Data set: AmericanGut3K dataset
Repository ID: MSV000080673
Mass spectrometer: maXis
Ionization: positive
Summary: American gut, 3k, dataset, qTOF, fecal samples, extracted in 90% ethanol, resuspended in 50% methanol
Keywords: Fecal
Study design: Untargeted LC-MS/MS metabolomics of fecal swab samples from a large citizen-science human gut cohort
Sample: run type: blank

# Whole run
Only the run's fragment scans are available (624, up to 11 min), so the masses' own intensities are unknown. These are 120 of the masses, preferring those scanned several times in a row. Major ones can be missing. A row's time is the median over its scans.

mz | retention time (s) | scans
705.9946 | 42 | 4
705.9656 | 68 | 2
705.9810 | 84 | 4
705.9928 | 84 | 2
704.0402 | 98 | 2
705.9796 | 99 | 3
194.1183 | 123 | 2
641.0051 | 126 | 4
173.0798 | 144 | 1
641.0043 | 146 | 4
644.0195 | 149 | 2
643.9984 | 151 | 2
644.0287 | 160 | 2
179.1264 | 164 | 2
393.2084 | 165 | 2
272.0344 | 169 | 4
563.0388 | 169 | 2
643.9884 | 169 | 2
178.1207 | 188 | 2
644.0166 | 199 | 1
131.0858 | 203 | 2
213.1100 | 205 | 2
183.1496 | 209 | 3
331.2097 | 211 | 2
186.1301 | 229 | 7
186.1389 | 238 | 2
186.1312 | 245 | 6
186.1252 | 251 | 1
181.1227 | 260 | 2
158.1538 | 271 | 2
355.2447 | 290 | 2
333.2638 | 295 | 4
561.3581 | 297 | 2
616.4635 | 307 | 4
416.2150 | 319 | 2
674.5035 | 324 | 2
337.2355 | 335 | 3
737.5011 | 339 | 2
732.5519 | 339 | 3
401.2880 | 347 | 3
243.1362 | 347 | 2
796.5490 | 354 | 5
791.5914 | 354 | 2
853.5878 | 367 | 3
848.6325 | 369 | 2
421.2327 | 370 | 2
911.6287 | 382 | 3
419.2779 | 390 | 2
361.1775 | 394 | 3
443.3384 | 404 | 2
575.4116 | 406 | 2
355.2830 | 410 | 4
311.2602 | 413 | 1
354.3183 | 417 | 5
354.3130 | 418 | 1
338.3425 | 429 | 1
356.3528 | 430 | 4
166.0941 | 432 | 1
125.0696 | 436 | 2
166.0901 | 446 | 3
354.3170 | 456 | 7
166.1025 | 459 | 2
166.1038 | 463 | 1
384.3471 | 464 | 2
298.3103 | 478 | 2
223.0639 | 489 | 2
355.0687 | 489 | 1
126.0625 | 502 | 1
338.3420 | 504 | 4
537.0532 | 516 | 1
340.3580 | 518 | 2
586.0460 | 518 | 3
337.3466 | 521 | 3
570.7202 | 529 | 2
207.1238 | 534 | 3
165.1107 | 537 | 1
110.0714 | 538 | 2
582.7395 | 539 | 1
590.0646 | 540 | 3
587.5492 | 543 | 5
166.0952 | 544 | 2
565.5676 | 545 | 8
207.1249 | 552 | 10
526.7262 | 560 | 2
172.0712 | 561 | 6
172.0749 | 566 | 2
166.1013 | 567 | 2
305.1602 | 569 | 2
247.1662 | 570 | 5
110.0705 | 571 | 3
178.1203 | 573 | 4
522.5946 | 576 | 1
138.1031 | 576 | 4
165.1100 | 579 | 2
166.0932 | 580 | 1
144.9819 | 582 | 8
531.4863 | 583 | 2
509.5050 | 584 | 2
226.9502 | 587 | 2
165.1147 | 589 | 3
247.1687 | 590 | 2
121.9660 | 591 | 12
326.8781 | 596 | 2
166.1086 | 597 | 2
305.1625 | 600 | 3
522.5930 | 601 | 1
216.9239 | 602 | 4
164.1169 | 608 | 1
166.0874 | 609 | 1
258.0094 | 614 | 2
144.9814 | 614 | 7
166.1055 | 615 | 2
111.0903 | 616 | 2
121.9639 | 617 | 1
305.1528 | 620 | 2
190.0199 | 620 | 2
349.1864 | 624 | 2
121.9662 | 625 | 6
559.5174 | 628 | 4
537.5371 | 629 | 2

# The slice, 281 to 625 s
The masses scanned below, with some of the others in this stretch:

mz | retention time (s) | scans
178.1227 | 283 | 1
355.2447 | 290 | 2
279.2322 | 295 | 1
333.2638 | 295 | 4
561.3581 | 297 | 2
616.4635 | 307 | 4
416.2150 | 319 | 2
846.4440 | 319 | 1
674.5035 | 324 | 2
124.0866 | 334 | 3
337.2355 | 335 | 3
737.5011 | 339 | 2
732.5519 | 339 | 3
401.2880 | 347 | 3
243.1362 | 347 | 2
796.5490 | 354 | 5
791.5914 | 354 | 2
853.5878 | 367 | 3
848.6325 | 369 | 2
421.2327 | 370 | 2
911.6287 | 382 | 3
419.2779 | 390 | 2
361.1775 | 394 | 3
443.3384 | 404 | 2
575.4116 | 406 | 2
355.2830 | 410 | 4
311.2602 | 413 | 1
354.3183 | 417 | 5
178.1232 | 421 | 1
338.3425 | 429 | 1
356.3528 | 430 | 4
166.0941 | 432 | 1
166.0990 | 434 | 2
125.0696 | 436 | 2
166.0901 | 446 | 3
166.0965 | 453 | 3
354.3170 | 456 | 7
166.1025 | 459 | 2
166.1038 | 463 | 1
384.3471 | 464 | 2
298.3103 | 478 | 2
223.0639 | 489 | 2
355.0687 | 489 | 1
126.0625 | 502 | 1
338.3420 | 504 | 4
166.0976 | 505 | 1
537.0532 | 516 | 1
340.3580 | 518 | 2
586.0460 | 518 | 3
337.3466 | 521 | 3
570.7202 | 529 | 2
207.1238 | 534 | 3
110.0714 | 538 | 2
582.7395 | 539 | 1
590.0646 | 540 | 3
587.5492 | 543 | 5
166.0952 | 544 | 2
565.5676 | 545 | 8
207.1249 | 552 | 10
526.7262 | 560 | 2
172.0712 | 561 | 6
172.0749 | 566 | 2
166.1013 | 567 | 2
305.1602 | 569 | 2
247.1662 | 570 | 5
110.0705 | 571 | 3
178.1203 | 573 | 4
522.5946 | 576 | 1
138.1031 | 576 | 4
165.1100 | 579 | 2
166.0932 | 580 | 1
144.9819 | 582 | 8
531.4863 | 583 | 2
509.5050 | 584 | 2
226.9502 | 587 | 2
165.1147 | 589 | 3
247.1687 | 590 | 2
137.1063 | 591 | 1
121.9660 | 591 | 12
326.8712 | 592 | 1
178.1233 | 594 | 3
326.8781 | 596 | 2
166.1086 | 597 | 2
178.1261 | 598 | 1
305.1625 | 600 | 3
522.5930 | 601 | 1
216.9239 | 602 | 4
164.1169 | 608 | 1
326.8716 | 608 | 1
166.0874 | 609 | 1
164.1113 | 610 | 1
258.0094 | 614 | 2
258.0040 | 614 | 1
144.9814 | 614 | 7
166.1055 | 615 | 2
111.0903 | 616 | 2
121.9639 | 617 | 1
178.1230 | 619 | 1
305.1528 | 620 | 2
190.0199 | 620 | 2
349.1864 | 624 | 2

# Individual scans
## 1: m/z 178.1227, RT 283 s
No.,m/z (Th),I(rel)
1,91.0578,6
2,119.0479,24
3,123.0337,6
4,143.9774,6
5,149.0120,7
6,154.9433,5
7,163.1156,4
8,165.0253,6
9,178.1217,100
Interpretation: Composition C11H16NO+; not identified further. This scan alone may not settle the call.

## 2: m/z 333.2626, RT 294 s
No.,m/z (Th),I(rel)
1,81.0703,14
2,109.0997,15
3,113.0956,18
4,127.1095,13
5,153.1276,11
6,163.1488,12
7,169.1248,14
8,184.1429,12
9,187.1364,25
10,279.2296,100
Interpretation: Ion formula probably C18H37O5+.
Fragment ions: 279.2296: C18H31O2+; 163.1488: C12H19+; 153.1276: C10H17O+; 113.0956: C7H13O+; 81.0703: C6H9+

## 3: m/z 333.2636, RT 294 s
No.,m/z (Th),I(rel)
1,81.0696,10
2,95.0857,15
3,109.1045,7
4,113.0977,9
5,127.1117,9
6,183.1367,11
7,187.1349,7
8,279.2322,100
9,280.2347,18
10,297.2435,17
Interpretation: Likely formula C18H36O5 ([M+H]+, ion C18H37O5+). Class: Fatty Acyls.
Chance of each structure for C18H36O5 [M+H]+: 10,11,12-trihydroxyoctadecanoic acid, CCCCCCC(O)C(O)C(O)CCCCCCCCC(=O)O, p=9%; 9,11,12-trihydroxyoctadecanoic acid, CCCCCCC(O)C(O)CC(O)CCCCCCCC(=O)O, p=4%; 9,10,12-trihydroxyoctadecanoic acid, CCCCCCC(O)CC(O)C(O)CCCCCCCC(=O)O, p=4%; Isophloionolic acid, O=C(O)CCCCCCCC(O)C(O)CCCCCCCCO, p=3%; not listed, p=80%
Fragment ions: 297.2435: C18H33O3+; 279.2322: C18H31O2+; 183.1367: C11H19O2+; 127.1117: C8H15O+; 95.0857: C7H11+; 81.0696: C6H9+

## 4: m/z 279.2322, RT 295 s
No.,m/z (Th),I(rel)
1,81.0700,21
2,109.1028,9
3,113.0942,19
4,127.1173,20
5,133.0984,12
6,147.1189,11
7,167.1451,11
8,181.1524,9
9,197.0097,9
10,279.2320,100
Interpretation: Ion formula probably C18H31O2+.

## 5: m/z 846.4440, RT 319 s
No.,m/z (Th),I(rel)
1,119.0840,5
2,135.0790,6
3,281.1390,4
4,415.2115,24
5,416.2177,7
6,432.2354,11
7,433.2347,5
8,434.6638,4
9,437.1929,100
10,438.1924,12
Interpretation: Ion formula probably C48H64NO12+. Another ion of the same compound would help confirm this.
Fragment ions: 438.1924: C25H28NO6+; 437.1929: C26H29O6+; 433.2347: C28H33O4+; 432.2354: C24H34NO6+; 415.2115: C24H31O6+

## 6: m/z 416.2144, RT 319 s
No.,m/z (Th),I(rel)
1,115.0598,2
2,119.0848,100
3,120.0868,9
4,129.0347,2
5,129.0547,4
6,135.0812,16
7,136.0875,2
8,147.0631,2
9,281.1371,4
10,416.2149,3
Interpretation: Fragments with one fitting formula: 135.0812 C9H11O+, 119.0848 C9H11+. No formula scored well. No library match.

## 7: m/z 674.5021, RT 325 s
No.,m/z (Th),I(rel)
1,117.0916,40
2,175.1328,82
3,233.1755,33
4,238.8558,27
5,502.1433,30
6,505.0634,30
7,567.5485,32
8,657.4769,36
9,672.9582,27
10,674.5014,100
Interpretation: Ion formula probably C33H72NO12+. This scan alone may not settle the call. Some main peaks are unassigned, so the spectrum may be mixed.

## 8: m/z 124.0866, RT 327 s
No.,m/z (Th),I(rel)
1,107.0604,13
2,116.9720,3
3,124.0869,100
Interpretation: Likely formula C6H9N3 ([M+H]+, ion C6H10N3+). This scan alone may not settle the call.
Chance of each structure for C6H9N3 [M+H]+: 2-amino-4,6-dimethylpyrimidine, Cc1cc(C)nc(N)n1, p=37%; 2,5-dimethylpyrimidin-4-amine, Cc1ncc(C)c(N)n1, p=6%; 2,4-dimethylidene-1H-pyrimidin-6-amine, C=C1C=C(N)NC(=C)N1, p=5%; not listed, p=52%
Fragment ions: 124.0869: precursor; 107.0604: C6H7N2+

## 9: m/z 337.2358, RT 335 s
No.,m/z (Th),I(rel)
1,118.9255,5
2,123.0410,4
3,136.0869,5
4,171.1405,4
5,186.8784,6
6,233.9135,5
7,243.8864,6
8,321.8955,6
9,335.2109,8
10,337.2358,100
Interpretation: Ion formula probably C20H33O4+. This scan alone may not settle the call.

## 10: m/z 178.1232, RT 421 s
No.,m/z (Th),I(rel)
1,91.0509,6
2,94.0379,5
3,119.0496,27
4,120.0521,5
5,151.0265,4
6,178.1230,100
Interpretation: Composition C11H16NO+; not identified further.
Fragment ions: 178.1230: precursor; 119.0496: C8H7O+

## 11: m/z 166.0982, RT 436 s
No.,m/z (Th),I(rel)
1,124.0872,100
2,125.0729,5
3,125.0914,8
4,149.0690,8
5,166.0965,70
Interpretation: Likely formula C8H11N3O ([M+H]+, ion C8H12N3O+). Class: Organonitrogen compounds.
Chance of each structure for C8H11N3O [M+H]+: N-(4,6-dimethylpyrimidin-2-yl)acetamide, CC(=O)Nc1nc(C)cc(C)n1, p=5%; N-(2,5-dimethylpyrimidin-4-yl)acetamide, CC(=O)Nc1nc(C)ncc1C (in silico), p=5%; not listed, p=90%
Fragment ions: 166.0965: precursor; 124.0872: C6H10N3+

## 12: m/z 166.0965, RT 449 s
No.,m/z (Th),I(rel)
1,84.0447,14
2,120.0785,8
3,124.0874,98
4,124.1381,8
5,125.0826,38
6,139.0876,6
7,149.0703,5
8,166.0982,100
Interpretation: Likely formula C8H11N3O ([M+H]+, ion C8H12N3O+).
Fragment ions: 166.0982: precursor; 149.0703: C8H9N2O+; 124.0874: C6H10N3+; 84.0447: C4H6NO+

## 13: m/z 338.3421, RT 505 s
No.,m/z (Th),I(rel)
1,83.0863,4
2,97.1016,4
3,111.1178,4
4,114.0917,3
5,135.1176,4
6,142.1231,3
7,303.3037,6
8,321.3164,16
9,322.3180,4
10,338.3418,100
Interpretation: C22H43NO, seen as [M+H]+: FA 22:1 amide. The chain is known only by its carbons and double bonds. (fatty acid amide).
Fragment ions: 338.3418: precursor; 321.3164: C22H41O+; 303.3037: C22H39+; 142.1231: C8H16NO+; 135.1176: C10H15+; 114.0917: C6H12NO+; 97.1016: C7H13+; 83.0863: C6H11+

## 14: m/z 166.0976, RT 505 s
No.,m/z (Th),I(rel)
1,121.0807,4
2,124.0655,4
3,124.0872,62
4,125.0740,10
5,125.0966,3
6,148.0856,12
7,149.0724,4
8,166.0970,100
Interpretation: Likely formula C8H11N3O ([M+H]+, ion C8H12N3O+). Class: Organonitrogen compounds.
Chance of each structure for C8H11N3O [M+H]+: N-(4,6-dimethylpyrimidin-2-yl)acetamide, CC(=O)Nc1nc(C)cc(C)n1, p=5%; N-(2,5-dimethylpyrimidin-4-yl)acetamide, CC(=O)Nc1nc(C)ncc1C (in silico), p=5%; not listed, p=90%
Fragment ions: 166.0970: precursor; 148.0856: C8H10N3+; 124.0872: C6H10N3+

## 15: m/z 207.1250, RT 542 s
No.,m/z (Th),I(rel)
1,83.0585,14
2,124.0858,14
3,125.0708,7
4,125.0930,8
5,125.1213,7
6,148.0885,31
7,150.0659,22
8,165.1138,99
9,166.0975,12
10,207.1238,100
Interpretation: Likely formula C10H14N4O ([M+H]+, ion C10H15N4O+).
Fragment ions: 207.1238: precursor; 166.0975: C8H12N3O+; 165.1138: C8H13N4+; 150.0659: C7H8N3O+; 125.0708: C6H9N2O+; 124.0858: C6H10N3+

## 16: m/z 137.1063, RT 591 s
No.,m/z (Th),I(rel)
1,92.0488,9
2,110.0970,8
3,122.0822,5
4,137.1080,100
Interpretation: Ion formula probably C8H13N2+. This scan alone may not settle the call.
Fragment ions: 137.1080: precursor; 110.0970: C7H12N+; 92.0488: C6H6N+

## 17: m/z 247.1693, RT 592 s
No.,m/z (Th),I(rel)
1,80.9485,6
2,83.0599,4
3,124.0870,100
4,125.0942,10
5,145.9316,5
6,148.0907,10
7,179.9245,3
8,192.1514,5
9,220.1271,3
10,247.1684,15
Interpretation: Ion formula probably C16H23O2+. This scan alone may not settle the call.

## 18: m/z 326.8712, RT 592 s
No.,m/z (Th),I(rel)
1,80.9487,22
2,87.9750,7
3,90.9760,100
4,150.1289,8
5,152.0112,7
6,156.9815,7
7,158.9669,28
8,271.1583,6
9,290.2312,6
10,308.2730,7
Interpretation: Likely inorganic or metal-containing ion. This scan alone may not settle the call.

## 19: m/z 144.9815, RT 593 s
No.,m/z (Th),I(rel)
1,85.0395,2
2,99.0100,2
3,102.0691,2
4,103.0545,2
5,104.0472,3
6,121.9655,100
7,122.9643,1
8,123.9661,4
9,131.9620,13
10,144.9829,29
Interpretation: Likely inorganic or metal-containing ion.

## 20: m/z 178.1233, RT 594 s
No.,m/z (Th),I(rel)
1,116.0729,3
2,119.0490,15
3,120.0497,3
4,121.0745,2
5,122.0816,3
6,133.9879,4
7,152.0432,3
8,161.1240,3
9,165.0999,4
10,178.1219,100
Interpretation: Composition C11H16NO+; not identified further. This scan alone may not settle the call.

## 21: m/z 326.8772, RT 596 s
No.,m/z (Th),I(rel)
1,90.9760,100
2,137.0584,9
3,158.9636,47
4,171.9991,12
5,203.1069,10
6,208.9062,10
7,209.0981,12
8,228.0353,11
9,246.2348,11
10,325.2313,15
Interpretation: Likely inorganic or metal-containing ion.

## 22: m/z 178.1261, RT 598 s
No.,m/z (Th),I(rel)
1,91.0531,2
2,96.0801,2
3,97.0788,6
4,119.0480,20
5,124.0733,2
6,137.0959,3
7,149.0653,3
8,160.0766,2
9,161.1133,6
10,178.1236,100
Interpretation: No formula scored well. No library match.

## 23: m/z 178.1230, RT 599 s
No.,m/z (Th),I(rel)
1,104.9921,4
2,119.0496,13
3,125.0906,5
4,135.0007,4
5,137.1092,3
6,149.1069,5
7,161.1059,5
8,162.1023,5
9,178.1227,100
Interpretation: Ion formula probably C11H16NO+.

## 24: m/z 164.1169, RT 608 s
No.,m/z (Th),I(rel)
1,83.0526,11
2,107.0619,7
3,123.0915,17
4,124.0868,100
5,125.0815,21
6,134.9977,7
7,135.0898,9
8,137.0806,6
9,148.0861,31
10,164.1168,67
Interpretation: Fragments with one fitting formula: 148.0861 C8H10N3+, 123.0915 C7H11N2+. No formula scored well. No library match.

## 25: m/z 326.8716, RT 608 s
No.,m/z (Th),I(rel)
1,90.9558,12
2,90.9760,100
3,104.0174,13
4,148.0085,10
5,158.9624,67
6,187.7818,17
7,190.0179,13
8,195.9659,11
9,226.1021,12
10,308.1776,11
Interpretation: Likely inorganic or metal-containing ion. This scan alone may not settle the call.

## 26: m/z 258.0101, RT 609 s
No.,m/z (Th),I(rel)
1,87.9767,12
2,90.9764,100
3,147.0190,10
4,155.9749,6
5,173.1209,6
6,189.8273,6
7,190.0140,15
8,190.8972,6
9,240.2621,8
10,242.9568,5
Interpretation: Likely inorganic or metal-containing ion.

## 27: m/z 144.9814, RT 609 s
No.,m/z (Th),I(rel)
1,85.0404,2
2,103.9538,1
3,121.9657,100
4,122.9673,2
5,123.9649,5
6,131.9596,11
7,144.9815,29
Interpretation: Likely inorganic or metal-containing ion.

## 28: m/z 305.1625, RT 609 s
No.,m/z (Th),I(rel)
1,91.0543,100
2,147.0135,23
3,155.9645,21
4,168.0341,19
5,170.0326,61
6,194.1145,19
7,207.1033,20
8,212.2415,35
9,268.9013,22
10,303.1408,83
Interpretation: Fragments with one fitting formula: 91.0543 C7H7+. No formula scored well. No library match.

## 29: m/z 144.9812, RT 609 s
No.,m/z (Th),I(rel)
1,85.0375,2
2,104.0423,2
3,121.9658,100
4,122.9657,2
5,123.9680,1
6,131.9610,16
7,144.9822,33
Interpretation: Likely inorganic or metal-containing ion.

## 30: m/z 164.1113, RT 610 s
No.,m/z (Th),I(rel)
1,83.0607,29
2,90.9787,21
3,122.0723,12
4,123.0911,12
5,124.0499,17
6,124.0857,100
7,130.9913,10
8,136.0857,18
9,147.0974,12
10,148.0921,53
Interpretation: No formula scored well. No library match.

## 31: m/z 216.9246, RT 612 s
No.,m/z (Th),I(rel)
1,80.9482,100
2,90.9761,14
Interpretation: Reads as salt cluster ion (C2O2ClF3Na3+).

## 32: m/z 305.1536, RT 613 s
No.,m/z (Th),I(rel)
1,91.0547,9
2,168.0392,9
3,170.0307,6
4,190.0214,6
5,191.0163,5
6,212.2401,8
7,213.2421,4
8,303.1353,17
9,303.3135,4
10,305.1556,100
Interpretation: Fragments with one fitting formula: 91.0547 C7H7+. No formula scored well. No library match.

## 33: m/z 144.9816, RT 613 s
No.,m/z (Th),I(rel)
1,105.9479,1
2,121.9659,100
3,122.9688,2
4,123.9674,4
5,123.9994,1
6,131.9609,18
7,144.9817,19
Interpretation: Likely inorganic or metal-containing ion.

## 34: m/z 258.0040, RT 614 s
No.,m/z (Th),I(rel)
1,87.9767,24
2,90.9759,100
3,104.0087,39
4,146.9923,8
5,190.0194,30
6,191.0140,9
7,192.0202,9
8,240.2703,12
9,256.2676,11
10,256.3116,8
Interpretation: No formula scored well. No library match.

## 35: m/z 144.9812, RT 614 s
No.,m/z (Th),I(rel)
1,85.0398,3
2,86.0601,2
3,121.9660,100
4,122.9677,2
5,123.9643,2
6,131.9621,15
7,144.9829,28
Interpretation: Likely inorganic or metal-containing ion.

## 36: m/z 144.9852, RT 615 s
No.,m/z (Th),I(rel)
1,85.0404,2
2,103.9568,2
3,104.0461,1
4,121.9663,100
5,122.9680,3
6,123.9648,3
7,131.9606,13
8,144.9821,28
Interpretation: Likely inorganic or metal-containing ion. This scan alone may not settle the call.

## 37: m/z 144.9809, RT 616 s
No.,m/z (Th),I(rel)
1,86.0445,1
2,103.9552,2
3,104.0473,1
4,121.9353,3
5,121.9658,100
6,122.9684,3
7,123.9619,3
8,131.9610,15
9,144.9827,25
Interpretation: Likely inorganic or metal-containing ion.

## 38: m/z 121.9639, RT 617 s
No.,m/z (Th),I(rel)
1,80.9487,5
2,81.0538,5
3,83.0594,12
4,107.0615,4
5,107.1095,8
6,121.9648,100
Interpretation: Likely inorganic or metal-containing ion. This scan alone may not settle the call.

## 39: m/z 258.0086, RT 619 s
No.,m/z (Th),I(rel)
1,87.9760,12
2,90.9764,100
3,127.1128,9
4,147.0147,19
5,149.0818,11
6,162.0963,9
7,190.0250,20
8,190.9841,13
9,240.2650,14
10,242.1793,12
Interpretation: Likely inorganic or metal-containing ion. This scan alone may not settle the call.

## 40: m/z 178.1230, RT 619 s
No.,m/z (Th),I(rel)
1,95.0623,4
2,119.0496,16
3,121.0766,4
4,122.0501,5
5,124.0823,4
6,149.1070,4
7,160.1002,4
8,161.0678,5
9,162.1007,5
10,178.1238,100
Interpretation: Precursor loses C3H9N to 119.0496. No formula scored well. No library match.

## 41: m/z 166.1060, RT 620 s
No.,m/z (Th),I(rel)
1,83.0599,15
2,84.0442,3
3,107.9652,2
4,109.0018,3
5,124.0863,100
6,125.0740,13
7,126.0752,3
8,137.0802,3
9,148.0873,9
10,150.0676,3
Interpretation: Fragments with one fitting formula: 83.0599 C4H7N2+. No formula scored well. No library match.

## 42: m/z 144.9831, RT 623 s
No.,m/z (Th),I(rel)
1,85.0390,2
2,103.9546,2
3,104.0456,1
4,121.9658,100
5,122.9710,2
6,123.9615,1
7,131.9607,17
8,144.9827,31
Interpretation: Ion formula probably C5H2N2NaS+. This scan alone may not settle the call. Some main peaks are unassigned, so the spectrum may be mixed.

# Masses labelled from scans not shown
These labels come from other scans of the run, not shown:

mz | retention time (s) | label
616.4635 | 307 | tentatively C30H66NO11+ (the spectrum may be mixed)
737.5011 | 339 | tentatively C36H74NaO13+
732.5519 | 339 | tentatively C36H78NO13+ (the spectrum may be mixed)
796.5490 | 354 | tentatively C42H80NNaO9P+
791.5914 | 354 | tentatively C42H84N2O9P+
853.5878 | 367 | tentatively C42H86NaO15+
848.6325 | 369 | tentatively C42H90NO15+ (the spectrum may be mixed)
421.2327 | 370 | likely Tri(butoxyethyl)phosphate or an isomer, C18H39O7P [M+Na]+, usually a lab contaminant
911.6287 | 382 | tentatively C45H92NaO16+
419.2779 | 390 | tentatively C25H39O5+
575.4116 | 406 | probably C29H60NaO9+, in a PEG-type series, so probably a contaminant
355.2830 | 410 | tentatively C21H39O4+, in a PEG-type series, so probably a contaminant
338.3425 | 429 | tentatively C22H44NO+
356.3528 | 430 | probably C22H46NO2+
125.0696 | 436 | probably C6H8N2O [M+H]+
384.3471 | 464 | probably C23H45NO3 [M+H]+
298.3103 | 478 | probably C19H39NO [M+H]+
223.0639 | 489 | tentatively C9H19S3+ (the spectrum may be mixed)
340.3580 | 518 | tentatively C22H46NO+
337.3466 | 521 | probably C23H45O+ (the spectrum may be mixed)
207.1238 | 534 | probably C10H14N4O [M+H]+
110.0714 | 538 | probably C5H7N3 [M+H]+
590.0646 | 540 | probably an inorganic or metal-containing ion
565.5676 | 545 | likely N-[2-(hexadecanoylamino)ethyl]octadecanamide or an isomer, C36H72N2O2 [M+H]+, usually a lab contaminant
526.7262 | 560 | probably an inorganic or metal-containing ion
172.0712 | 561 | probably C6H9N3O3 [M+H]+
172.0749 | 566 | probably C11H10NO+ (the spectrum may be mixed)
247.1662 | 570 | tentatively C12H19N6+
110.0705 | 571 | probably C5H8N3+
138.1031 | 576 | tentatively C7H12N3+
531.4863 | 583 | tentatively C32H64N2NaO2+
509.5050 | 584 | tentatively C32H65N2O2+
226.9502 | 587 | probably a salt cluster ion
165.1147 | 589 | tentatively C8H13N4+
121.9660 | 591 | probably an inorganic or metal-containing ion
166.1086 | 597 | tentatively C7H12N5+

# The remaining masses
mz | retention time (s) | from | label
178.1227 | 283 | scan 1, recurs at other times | probably C11H16NO+ (perhaps background, or a peak's tail)
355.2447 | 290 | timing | probably [M+Na]+ of the molecule that gives 333.2638 (C18H36O5)
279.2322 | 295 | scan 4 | tentatively C18H31O2+
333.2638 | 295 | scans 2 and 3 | probably C18H36O5 [M+H]+
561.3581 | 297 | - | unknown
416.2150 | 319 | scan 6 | unknown
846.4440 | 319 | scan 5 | tentatively C48H64NO12+
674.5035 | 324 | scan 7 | tentatively C33H72NO12+ (the spectrum may be mixed)
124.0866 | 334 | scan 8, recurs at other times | probably C6H9N3 [M+H]+ (perhaps background, or a peak's tail)
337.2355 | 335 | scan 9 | tentatively C20H33O4+
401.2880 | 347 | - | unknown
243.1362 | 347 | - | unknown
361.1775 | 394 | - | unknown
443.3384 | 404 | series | probably a PEG-type polymer or detergent, in a series with steps of C2H4O
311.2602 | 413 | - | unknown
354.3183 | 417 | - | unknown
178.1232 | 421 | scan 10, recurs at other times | C11H16NO+ (perhaps background, or a peak's tail)
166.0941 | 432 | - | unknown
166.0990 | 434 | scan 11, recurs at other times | probably C8H11N3O [M+H]+ (perhaps background, or a peak's tail)
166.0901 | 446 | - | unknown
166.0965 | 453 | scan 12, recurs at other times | probably C8H11N3O [M+H]+ (perhaps background, or a peak's tail)
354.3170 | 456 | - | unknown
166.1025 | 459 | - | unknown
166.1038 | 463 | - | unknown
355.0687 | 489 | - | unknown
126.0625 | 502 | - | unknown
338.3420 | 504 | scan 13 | putatively FA 22:1 amide, C22H43NO [M+H]+, usually a lab contaminant
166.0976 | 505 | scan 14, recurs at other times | probably C8H11N3O [M+H]+ (perhaps background, or a peak's tail)
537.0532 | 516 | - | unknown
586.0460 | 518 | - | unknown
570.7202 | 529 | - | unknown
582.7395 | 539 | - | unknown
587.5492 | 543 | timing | probably [M+Na]+ of the molecule that gives 565.5676 (likely N-[2-(hexadecanoylamino)ethyl]octadecanamide or an isomer), usually a lab contaminant
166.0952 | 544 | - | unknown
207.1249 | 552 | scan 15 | probably C10H14N4O [M+H]+
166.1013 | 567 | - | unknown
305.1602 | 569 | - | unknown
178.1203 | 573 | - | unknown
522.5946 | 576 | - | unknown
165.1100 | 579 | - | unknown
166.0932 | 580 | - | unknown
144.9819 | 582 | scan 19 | probably an inorganic or metal-containing ion
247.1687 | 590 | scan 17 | tentatively C16H23O2+
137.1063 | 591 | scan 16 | tentatively C8H13N2+
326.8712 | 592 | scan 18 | probably an inorganic or metal-containing ion
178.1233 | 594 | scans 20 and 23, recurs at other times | probably C11H16NO+ (perhaps background, or a peak's tail)
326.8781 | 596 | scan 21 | probably an inorganic or metal-containing ion
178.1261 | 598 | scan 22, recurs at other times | unknown (perhaps background, or a peak's tail)
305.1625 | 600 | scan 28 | unknown
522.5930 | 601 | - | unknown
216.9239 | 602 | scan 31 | probably a salt cluster ion
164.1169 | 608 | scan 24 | unknown
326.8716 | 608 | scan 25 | probably an inorganic or metal-containing ion
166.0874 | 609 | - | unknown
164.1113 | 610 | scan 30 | unknown
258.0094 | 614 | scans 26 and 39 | probably an inorganic or metal-containing ion
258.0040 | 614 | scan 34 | unknown
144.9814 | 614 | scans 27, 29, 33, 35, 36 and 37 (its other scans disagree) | probably an inorganic or metal-containing ion
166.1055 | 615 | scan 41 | unknown
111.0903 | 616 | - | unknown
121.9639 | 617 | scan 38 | probably an inorganic or metal-containing ion
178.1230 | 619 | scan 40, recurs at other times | unknown (perhaps background, or a peak's tail)
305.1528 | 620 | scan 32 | unknown
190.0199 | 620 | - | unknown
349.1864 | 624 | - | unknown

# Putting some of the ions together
- At 295 s, 2 masses probably come from one molecule, C18H36O5: 333.2638 [M+H]+ and 355.2447 [M+Na]+.
- At 545 s, 2 masses probably come from one molecule, likely N-[2-(hexadecanoylamino)ethyl]octadecanamide or an isomer (C36H72N2O2), usually a lab contaminant: 565.5676 [M+H]+ and 587.5492 [M+Na]+.